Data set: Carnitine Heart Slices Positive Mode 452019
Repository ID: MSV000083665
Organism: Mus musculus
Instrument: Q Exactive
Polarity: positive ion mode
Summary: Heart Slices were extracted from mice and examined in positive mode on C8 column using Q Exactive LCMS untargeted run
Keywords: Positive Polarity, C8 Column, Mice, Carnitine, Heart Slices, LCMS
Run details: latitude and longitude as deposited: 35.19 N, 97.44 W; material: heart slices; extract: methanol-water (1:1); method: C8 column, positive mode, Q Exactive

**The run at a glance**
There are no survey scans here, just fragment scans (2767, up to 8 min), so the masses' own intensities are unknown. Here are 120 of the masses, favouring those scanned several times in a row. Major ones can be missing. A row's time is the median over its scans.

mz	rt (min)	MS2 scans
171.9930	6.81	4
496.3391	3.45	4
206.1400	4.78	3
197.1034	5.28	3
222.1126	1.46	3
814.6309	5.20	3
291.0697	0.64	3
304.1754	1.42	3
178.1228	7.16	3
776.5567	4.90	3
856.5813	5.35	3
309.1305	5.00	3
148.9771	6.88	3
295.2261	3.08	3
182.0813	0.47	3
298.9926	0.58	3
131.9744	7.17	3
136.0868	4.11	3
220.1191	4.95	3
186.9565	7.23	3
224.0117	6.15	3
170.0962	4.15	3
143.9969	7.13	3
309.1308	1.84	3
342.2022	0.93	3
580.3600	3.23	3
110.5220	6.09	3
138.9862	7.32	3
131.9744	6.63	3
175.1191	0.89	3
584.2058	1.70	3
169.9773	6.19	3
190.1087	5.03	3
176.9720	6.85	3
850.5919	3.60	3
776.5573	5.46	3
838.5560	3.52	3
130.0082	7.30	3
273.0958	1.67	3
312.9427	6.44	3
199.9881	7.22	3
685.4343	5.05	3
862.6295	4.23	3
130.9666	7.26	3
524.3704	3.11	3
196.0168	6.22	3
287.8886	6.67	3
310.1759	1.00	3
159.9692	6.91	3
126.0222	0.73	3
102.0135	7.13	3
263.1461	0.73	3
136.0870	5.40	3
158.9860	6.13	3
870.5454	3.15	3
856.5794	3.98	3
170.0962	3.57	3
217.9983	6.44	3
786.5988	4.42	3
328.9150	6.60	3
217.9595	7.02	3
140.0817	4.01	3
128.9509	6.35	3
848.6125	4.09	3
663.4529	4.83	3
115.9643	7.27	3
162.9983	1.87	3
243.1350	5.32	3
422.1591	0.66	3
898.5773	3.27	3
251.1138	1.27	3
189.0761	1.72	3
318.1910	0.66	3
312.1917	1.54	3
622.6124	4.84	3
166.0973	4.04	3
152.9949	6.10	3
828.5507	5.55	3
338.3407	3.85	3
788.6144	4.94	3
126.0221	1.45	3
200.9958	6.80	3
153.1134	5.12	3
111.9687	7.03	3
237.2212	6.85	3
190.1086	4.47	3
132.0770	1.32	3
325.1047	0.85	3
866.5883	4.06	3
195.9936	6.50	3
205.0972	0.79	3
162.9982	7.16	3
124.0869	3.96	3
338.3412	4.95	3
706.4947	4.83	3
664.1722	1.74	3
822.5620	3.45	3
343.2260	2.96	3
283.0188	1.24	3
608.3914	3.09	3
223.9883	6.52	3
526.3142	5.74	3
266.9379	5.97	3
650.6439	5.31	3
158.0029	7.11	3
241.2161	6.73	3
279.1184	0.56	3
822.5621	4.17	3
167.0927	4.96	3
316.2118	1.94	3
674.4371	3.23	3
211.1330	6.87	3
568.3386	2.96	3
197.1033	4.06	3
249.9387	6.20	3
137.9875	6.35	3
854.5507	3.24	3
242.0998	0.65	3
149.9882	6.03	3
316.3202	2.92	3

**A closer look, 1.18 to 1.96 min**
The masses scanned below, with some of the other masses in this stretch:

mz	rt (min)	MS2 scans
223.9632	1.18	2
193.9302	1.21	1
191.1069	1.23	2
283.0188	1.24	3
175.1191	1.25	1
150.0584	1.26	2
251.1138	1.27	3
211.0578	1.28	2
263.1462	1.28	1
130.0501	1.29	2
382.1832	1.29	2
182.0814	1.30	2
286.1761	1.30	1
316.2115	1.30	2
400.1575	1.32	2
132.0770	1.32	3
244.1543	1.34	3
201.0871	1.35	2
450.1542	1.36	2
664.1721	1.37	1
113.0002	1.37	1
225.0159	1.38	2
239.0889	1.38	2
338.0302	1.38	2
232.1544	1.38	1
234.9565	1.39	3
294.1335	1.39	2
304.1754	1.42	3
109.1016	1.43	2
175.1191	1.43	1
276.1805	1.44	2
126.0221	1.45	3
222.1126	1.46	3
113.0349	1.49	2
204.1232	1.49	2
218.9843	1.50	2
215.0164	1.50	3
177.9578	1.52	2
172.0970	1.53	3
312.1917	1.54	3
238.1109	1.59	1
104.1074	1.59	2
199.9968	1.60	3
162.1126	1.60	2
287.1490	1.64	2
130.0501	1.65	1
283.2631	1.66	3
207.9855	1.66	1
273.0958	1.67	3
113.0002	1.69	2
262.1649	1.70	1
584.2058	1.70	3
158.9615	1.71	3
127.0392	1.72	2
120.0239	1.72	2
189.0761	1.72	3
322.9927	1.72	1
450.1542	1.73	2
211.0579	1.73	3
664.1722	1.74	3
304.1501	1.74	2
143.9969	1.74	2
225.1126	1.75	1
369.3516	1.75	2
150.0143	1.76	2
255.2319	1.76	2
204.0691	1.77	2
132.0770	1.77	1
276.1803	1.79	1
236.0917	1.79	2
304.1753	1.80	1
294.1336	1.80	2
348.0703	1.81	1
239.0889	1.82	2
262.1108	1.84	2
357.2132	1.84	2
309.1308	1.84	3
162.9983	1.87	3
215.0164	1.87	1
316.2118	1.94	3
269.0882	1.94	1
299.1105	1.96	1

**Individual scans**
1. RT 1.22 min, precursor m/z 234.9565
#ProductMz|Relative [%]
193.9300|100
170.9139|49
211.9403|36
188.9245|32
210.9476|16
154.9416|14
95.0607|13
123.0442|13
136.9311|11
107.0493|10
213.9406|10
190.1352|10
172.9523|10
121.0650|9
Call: Likely inorganic or metal-containing ion. Confidence 0.80.

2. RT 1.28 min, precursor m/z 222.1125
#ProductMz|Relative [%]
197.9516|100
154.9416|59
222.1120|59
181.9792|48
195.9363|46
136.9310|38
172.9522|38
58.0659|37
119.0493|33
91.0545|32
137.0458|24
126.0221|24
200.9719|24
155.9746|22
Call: Composition C12H16NO3+; not identified further. A better scan would help confirm this. Much of the strong signal is not assigned to this ion.

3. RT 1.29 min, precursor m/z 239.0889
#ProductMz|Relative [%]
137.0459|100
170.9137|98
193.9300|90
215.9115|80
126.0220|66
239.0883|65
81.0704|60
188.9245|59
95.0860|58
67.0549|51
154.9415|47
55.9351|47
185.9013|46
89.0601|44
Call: Fragments with one fitting formula: 95.0860 C7H11+, 89.0601 C4H9O2+, 81.0704 C6H9+, 67.0549 C5H7+. Possible markers: 89.0601 (polyethylene glycol unit). No formula scored well. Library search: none.

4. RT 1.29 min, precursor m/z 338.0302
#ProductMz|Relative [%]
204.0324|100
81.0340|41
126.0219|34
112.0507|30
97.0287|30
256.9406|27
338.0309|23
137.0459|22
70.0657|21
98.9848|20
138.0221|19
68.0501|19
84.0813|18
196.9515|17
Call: Ion formula probably C7H17NO10PS+. Confidence 0.68.
Candidates for C7H16NO10PS [M+H]+, with the chance of each: 15% O=C(CNCCS(=O)(=O)O)C(O)C(O)COP(=O)(O)O (in silico); 85% something else
Peak assignments: m/z 68.0501 C4H6N+; m/z 70.0657 C4H8N+; m/z 81.0340 C5H5O+; m/z 84.0813 C5H10N+; m/z 97.0287 C5H5O2+; m/z 98.9848 H4O4P+; m/z 126.0219 C2H8NO3S+; m/z 138.0221 C3H8NO3S+; m/z 196.9515 H6O8PS+; m/z 338.0309 C7H17NO10PS+ (precursor)

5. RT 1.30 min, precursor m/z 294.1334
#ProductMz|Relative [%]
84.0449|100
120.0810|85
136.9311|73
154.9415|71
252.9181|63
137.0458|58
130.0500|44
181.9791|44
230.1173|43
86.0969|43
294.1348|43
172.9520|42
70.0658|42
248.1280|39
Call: Ion formula probably C15H20NO5+. Confidence 0.58.
Candidates for C15H19NO5 [M+H]+, with the chance of each: 13% 6-[(1-carboxy-2-phenylethyl)amino]-6-oxohexanoic acid, O=C(O)CCCCC(=O)NC(Cc1ccccc1)C(=O)O (in silico); 87% something else
Peak assignments: m/z 70.0658 C4H8N+; m/z 84.0449 C4H6NO+; m/z 86.0969 C5H12N+; m/z 120.0810 C8H10N+; m/z 130.0500 C5H8NO3+; m/z 137.0458 C4H9O5+; m/z 230.1173 C14H16NO2+ (CH2O2 + H2O lost); m/z 248.1280 C14H18NO3+ (CH2O2 lost); m/z 294.1348 C15H20NO5+ (precursor)

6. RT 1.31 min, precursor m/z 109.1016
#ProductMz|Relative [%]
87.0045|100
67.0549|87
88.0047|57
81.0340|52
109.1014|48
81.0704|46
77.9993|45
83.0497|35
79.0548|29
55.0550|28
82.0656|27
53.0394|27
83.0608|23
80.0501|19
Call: Ion formula probably C8H13+. A better scan would help confirm this. Much of the strong signal is not assigned to this ion.

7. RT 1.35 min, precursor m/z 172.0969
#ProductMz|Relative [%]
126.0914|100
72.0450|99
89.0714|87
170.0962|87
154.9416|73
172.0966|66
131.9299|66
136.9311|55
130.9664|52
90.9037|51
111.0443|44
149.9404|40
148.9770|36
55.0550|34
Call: Ion formula probably C8H14NO3+.

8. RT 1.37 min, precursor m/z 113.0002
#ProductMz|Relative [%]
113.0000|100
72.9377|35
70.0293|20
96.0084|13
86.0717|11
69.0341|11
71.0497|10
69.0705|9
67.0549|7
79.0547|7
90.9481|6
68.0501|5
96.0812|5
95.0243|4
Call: No formula scored well. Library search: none.

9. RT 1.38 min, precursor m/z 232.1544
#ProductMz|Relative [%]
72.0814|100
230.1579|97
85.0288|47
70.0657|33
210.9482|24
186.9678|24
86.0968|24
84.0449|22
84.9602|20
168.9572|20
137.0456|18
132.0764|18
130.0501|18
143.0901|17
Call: Ion formula probably C11H22NO4+. This spectrum alone may not be enough to confirm it.

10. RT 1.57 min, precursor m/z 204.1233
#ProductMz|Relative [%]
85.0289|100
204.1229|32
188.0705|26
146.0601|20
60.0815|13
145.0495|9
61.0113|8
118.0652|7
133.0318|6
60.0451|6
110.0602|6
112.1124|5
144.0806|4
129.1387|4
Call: Composition C9H18NO4+; not identified further. Confidence 0.99.
Peak assignments: m/z 60.0451 C2H6NO+; m/z 60.0815 C3H10N+; m/z 85.0289 C4H5O2+; m/z 110.0602 C6H8NO+; m/z 112.1124 C7H14N+ (C2H4O4 lost); m/z 118.0652 C8H8N+; m/z 145.0495 C6H9O4+ (C3H9N lost); m/z 204.1229 C9H18NO4+ (precursor)

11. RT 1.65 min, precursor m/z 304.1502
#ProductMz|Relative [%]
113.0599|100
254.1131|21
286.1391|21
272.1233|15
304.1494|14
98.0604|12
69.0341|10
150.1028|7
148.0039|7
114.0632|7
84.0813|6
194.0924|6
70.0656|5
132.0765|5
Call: Best formula C12H21N3O6 as [M+H]+; not identified further.
Peak assignments: m/z 69.0341 C4H5O+; m/z 70.0656 C4H8N+; m/z 84.0813 C5H10N+; m/z 98.0604 C5H8NO+; m/z 113.0599 C6H9O2+; m/z 132.0765 C4H10N3O2+; m/z 150.1028 C8H12N3+; m/z 194.0924 C9H12N3O2+; m/z 254.1131 C11H16N3O4+; m/z 286.1391 C12H20N3O5+ (H2O lost); m/z 304.1494 C12H22N3O6+ (precursor)

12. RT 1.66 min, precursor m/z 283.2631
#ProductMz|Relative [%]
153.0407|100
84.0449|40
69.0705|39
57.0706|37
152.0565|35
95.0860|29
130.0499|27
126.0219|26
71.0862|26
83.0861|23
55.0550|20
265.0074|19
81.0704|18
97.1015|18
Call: Fragments with one fitting formula: 97.1015 C7H13+, 95.0860 C7H11+, 83.0861 C6H11+, 81.0704 C6H9+, 71.0862 C5H11+, 69.0705 C5H9+, 57.0706 C4H9+, 55.0550 C4H7+. No formula scored well. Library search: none.

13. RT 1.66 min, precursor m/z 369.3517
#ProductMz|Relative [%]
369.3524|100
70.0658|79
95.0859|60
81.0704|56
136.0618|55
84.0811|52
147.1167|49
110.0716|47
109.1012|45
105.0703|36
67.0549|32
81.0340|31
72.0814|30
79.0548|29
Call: Fragments with one fitting formula: 147.1167 C11H15+, 110.0716 C5H8N3+, 109.1012 C8H13+, 105.0703 C8H9+, 95.0859 C7H11+, 84.0811 C5H10N+, 81.0704 C6H9+, 81.0340 C5H5O+, 79.0548 C6H7+, 72.0814 C4H10N+, 70.0658 C4H8N+, 67.0549 C5H7+. Possible markers: 110.0716 (histidine immonium), 84.0811 (lysine or pipecolate immonium), 70.0658 (proline immonium). No formula scored well. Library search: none.

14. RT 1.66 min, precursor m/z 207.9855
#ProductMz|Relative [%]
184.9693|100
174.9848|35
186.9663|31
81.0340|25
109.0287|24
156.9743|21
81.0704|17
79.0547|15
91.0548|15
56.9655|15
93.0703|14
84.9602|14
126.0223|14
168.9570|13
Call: No formula scored well. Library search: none.

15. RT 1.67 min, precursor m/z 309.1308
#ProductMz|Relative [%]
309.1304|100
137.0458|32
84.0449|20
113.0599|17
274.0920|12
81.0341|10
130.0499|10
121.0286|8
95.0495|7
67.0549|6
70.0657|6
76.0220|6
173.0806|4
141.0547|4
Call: Fragments with one fitting formula: 130.0499 C5H8NO3+, 95.0495 C6H7O+, 84.0449 C4H6NO+, 81.0341 C5H5O+, 70.0657 C4H8N+, 67.0549 C5H7+. Possible markers: 84.0449 (glutamate or glutamine fragment), 70.0657 (proline immonium). No formula scored well. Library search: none.

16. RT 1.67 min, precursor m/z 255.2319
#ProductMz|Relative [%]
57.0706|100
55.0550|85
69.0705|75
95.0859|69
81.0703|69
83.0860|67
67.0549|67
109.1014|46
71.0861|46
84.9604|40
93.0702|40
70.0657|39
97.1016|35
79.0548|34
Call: Fragments with one fitting formula: 109.1014 C8H13+, 97.1016 C7H13+, 95.0859 C7H11+, 83.0860 C6H11+, 81.0703 C6H9+, 71.0861 C5H11+, 69.0705 C5H9+, 67.0549 C5H7+, 57.0706 C4H9+, 55.0550 C4H7+. No formula scored well. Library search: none.

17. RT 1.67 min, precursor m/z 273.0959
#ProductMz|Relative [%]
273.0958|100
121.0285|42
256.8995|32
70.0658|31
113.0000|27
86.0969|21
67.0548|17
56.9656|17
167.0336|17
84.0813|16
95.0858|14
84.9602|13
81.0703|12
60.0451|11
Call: Fragments with one fitting formula: 95.0858 C7H11+, 86.0969 C5H12N+, 84.0813 C5H10N+, 81.0703 C6H9+, 70.0658 C4H8N+, 67.0548 C5H7+, 60.0451 C2H6NO+. Possible markers: 86.0969 (leucine or isoleucine immonium), 84.0813 (lysine or pipecolate immonium), 70.0658 (proline immonium). No formula scored well. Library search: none.

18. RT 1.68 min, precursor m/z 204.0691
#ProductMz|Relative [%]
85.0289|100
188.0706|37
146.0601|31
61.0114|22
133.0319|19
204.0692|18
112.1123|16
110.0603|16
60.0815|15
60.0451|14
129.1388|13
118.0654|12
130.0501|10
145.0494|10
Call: Fragments with one fitting formula: 130.0501 C5H8NO3+, 112.1123 C7H14N+, 85.0289 C4H5O2+, 60.0815 C3H10N+, 60.0451 C2H6NO+. Possible markers: 85.0289 (the acylcarnitine marker). No formula scored well. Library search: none.

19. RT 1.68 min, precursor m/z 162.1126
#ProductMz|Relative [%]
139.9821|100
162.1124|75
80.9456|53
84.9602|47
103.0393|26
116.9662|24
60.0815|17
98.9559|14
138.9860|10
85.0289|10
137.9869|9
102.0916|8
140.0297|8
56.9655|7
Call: Composition C7H16NO3+; not identified further. Much of the strong signal is not assigned to this ion.

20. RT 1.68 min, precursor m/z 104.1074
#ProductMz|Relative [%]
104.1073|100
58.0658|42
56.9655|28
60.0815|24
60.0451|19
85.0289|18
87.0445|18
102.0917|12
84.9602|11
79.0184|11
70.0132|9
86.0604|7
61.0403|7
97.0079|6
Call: Ion formula probably C5H14NO+.

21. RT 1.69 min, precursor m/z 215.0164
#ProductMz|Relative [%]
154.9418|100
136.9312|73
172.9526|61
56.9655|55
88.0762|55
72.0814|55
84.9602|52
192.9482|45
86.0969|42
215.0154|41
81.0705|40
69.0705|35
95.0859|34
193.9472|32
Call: No formula scored well. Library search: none.

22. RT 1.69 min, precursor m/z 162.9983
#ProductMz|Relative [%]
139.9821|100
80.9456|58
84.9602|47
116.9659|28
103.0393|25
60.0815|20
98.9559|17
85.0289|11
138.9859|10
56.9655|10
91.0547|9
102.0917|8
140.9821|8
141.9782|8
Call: Likely inorganic or metal-containing ion. Confidence 0.80.

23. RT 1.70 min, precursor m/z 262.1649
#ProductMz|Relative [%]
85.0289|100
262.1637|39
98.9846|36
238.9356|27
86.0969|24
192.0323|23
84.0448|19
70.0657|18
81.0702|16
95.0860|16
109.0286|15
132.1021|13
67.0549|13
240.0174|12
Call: [M+H]+ of CAR 5:0;O, C12H23NO5 (rule-based lipid annotation). The places of the oxygens and of any double bond are not determined.
Peak assignments: m/z 67.0549 C5H7+; m/z 70.0657 C4H8N+; m/z 81.0702 C6H9+; m/z 84.0448 C4H6NO+; m/z 85.0289 C4H5O2+; m/z 86.0969 C5H12N+; m/z 95.0860 C7H11+; m/z 109.0286 C6H5O2+; m/z 132.1021 C6H14NO2+; m/z 262.1637 C12H24NO5+ (precursor)

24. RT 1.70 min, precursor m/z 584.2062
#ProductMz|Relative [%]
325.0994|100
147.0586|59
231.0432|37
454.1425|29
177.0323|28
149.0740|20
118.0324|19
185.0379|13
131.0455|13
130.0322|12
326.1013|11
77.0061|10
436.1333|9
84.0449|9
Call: Ion C21H38N5O10S2+, likely [M+H]+ of C21H37N5O10S2; structure open. Confidence 0.93.
Candidates for C21H37N5O10S2 [M+H]+, with the chance of each: 23% CC(C)(CO)C(O)C(=O)NCCC(=O)NCCSSCC(NC(=O)CCC(N)C(=O)O)C(=O)NCC(=O)O (in silico); 77% something else
Peak assignments: m/z 77.0061 C2H5OS+; m/z 84.0449 C4H6NO+; m/z 118.0324 C4H8NOS+; m/z 130.0322 C5H8NOS+; m/z 131.0455 C4H7N2O3+; m/z 147.0586 C5H11N2OS+; m/z 149.0740 C5H13N2OS+; m/z 185.0379 C7H9N2O2S+

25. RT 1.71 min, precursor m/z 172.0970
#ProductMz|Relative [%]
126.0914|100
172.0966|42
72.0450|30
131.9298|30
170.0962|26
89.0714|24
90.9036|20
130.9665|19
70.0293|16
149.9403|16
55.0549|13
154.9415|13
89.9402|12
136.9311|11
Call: Ion C8H14NO3+, likely [M+H]+ of C8H13NO3; structure open.

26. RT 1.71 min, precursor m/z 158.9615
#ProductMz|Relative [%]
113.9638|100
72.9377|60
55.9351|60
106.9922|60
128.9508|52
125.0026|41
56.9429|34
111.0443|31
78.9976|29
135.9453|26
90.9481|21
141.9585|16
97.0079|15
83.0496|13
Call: Likely salt cluster ion. Confidence 0.80.

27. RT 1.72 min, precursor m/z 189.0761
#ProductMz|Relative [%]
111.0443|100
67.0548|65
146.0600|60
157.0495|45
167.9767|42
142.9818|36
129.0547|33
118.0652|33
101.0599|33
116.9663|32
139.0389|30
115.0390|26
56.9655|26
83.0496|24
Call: Ion formula probably C8H13O5+. This spectrum alone may not be enough to confirm it. Confidence 0.68.
Candidates for C8H12O5 [M+H]+, with the chance of each: 26% 2-[(2S,5R)-5-(carboxymethyl)oxolan-2-yl]acetic acid, O=C(O)CC1CCC(CC(=O)O)O1; 74% something else
Peak assignments: m/z 67.0548 C5H7+; m/z 83.0496 C5H7O+; m/z 101.0599 C5H9O2+ (C3H4O3 lost); m/z 111.0443 C6H7O2+ (C2H6O3 lost); m/z 115.0390 C5H7O3+ (C3H6O2 lost); m/z 129.0547 C6H9O3+ (C2H4O2 lost); m/z 139.0389 C7H7O3+; m/z 157.0495 C7H9O4+ (CH4O lost)

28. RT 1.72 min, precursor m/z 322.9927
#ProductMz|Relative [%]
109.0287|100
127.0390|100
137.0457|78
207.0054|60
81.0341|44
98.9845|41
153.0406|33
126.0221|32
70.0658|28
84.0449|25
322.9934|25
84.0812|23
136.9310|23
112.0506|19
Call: Fragments with one fitting formula: 112.0506 C4H6N3O+, 84.0812 C5H10N+, 84.0449 C4H6NO+, 81.0341 C5H5O+, 70.0658 C4H8N+. Possible markers: 84.0812 (lysine or pipecolate immonium), 84.0449 (glutamate or glutamine fragment), 70.0658 (proline immonium). No formula scored well. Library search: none.

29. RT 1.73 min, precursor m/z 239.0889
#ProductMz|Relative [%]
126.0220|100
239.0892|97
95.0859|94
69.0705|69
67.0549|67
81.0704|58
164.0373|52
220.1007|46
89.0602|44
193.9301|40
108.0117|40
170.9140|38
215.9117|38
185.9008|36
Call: Fragments with one fitting formula: 95.0859 C7H11+, 89.0602 C4H9O2+, 81.0704 C6H9+, 69.0705 C5H9+, 67.0549 C5H7+. Possible markers: 89.0602 (polyethylene glycol unit). No formula scored well. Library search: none.

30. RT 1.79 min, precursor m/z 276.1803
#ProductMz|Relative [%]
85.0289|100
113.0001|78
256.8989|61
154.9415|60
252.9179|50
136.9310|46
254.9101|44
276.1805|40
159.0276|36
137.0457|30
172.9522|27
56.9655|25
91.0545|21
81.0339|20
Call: acylcarnitine; CAR 6:0;O; C13H25NO5; [M+H]+.
Peak assignments: m/z 81.0339 C5H5O+; m/z 85.0289 C4H5O2+; m/z 91.0545 C7H7+; m/z 137.0457 C4H9O5+; m/z 276.1805 C13H26NO5+ (precursor)

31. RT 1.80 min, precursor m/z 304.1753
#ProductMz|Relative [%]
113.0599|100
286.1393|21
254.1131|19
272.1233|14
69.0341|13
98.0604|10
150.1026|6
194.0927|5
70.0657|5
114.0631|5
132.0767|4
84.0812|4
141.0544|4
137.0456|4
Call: [M+NH4]+ of C14H22O6; best candidate, uncertain: C=C(C)C(=O)OCCOCCOCCOC(=O)C(=C)C. Confidence 0.62.
Candidates for C14H22O6 [M+NH4]+, with the chance of each: 62% C=C(C)C(=O)OCCOCCOCCOC(=O)C(=C)C; 38% something else
Peak assignments: m/z 69.0341 C4H5O+; m/z 113.0599 C6H9O2+; m/z 141.0544 C7H9O3+

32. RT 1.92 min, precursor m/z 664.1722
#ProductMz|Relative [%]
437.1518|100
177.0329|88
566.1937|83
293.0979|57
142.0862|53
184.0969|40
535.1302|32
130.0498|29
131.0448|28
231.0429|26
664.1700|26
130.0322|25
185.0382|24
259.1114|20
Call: Losses from the precursor: C5H7NO3 to 535.1302. Fragments with one fitting formula: 130.0498 C5H8NO3+. No formula scored well. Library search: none.

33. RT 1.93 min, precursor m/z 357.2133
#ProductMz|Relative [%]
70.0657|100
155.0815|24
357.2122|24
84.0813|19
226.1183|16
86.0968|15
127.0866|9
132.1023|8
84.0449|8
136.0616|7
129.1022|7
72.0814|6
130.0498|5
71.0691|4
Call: Ion formula probably C16H29N4O5+. Confidence 0.61.
Candidates for C16H28N4O5 [M+H]+, with the chance of each: 11% CCC(C)C(NC(=O)C(C)NC(=O)CNC(=O)C1CCCN1)C(=O)O (in silico); 89% something else
Peak assignments: m/z 70.0657 C4H8N+; m/z 72.0814 C4H10N+; m/z 84.0449 C4H6NO+; m/z 84.0813 C5H10N+; m/z 86.0968 C5H12N+; m/z 127.0866 C6H11N2O+; m/z 129.1022 C6H13N2O+; m/z 130.0498 C5H8NO3+; m/z 132.1023 C6H14NO2+; m/z 136.0616 C4H10NO4+; m/z 155.0815 C7H11N2O2+; m/z 226.1183 C10H16N3O3+; m/z 357.2122 C16H29N4O5+ (precursor)

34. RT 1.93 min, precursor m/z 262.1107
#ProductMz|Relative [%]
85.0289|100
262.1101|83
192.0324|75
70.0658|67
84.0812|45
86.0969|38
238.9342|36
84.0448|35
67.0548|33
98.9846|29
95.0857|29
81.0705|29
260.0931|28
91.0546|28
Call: Tentative formulas, best first: C11H20NO4S+ 0.59. Top candidate: [M+H]+ of C11H19NO4S. Assuming C11H20NO4S+: assigned product ions: 192.0324 C6H10NO4S+, 95.0857 C7H11+, 91.0546 C7H7+, 86.0969 C5H12N+, 85.0289 C4H5O2+, 84.0812 C5H10N+, 84.0448 C4H6NO+, 81.0705 C6H9+, 70.0658 C4H8N+, 67.0548 C5H7+. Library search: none.

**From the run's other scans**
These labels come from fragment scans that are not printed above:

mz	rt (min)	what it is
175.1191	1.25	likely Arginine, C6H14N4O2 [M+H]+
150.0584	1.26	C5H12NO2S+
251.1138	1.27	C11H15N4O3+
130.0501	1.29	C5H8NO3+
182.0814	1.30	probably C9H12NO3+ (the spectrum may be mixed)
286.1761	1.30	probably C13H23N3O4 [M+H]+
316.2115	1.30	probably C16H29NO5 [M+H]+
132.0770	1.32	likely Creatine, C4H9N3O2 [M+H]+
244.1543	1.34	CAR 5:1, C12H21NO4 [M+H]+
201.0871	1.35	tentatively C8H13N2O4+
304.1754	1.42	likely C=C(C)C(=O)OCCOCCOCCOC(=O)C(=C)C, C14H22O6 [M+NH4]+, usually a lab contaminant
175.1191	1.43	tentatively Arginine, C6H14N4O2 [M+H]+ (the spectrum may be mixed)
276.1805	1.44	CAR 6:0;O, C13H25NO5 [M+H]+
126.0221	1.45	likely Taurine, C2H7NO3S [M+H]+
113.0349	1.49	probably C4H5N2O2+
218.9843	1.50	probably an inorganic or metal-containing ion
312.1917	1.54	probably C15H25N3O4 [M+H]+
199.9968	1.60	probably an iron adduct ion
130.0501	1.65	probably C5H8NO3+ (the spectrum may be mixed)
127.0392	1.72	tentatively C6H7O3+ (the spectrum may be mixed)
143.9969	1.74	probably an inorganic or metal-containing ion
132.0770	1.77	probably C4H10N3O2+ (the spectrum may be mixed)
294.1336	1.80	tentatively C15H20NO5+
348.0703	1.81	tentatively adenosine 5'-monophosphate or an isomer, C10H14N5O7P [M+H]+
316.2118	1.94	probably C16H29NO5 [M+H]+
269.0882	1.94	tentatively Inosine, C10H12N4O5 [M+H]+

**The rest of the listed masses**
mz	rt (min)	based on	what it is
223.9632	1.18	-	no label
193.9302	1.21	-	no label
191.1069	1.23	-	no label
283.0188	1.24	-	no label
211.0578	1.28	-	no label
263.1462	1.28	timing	probably [2M+H]+ of the molecule that gives 132.0770 (likely Creatine)
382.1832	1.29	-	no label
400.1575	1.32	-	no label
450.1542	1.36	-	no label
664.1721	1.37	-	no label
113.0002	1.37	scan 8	no label
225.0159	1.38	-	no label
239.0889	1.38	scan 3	no label
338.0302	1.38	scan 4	tentatively C7H17NO10PS+
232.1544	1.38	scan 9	tentatively C11H22NO4+
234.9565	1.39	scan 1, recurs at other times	probably an inorganic or metal-containing ion (perhaps background, or a peak's tail)
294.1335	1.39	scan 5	tentatively C15H20NO5+
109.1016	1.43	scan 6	tentatively C8H13+ (the spectrum may be mixed)
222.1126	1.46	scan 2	probably C12H16NO3+ (the spectrum may be mixed)
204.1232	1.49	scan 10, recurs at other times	C9H18NO4+ (perhaps background, or a peak's tail)
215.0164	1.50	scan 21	no label
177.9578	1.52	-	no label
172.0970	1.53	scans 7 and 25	probably C8H13NO3 [M+H]+
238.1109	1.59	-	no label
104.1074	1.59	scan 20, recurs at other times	tentatively C5H14NO+ (perhaps background, or a peak's tail)
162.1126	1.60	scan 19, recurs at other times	probably C7H16NO3+ (the spectrum may be mixed) (perhaps background, or a peak's tail)
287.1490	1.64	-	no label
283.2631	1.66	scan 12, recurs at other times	no label (perhaps background, or a peak's tail)
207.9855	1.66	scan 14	no label
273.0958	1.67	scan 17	no label
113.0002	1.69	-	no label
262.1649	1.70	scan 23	CAR 5:0;O, C12H23NO5 [M+H]+
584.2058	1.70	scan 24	probably C21H37N5O10S2 [M+H]+
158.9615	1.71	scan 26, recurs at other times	probably a salt cluster ion (perhaps background, or a peak's tail)
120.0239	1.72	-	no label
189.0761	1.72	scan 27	tentatively C8H13O5+
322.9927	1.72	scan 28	no label
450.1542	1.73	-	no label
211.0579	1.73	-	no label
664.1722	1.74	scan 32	no label
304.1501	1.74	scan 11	probably C12H21N3O6 [M+H]+
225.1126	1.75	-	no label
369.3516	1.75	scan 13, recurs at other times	no label (perhaps background, or a peak's tail)
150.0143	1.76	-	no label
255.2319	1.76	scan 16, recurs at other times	no label (perhaps background, or a peak's tail)
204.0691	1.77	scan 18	no label
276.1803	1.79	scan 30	CAR 6:0;O, C13H25NO5 [M+H]+
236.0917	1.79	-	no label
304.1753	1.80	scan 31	tentatively C=C(C)C(=O)OCCOCCOCCOC(=O)C(=C)C, C14H22O6 [M+NH4]+, usually a lab contaminant
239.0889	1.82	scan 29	no label
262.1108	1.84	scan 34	no label
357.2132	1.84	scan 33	tentatively C16H29N4O5+
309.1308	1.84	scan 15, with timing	probably [M+Na]+ of the molecule that gives 304.1753 (tentatively C=C(C)C(=O)OCCOCCOCCOC(=O)C(=C)C), usually a lab contaminant
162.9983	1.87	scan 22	probably an inorganic or metal-containing ion
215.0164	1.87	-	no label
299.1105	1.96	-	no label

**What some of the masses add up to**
- At 1.32 min, 2 masses probably come from one molecule, likely Creatine (C4H9N3O2): 132.0770 [M+H]+ and 263.1462 [2M+H]+.
- At 1.80 min, 2 masses probably come from one molecule, tentatively C=C(C)C(=O)OCCOCCOCCOC(=O)C(=C)C (C14H22O6), usually a lab contaminant: 304.1753 [M+NH4]+ and 309.1308 [M+Na]+.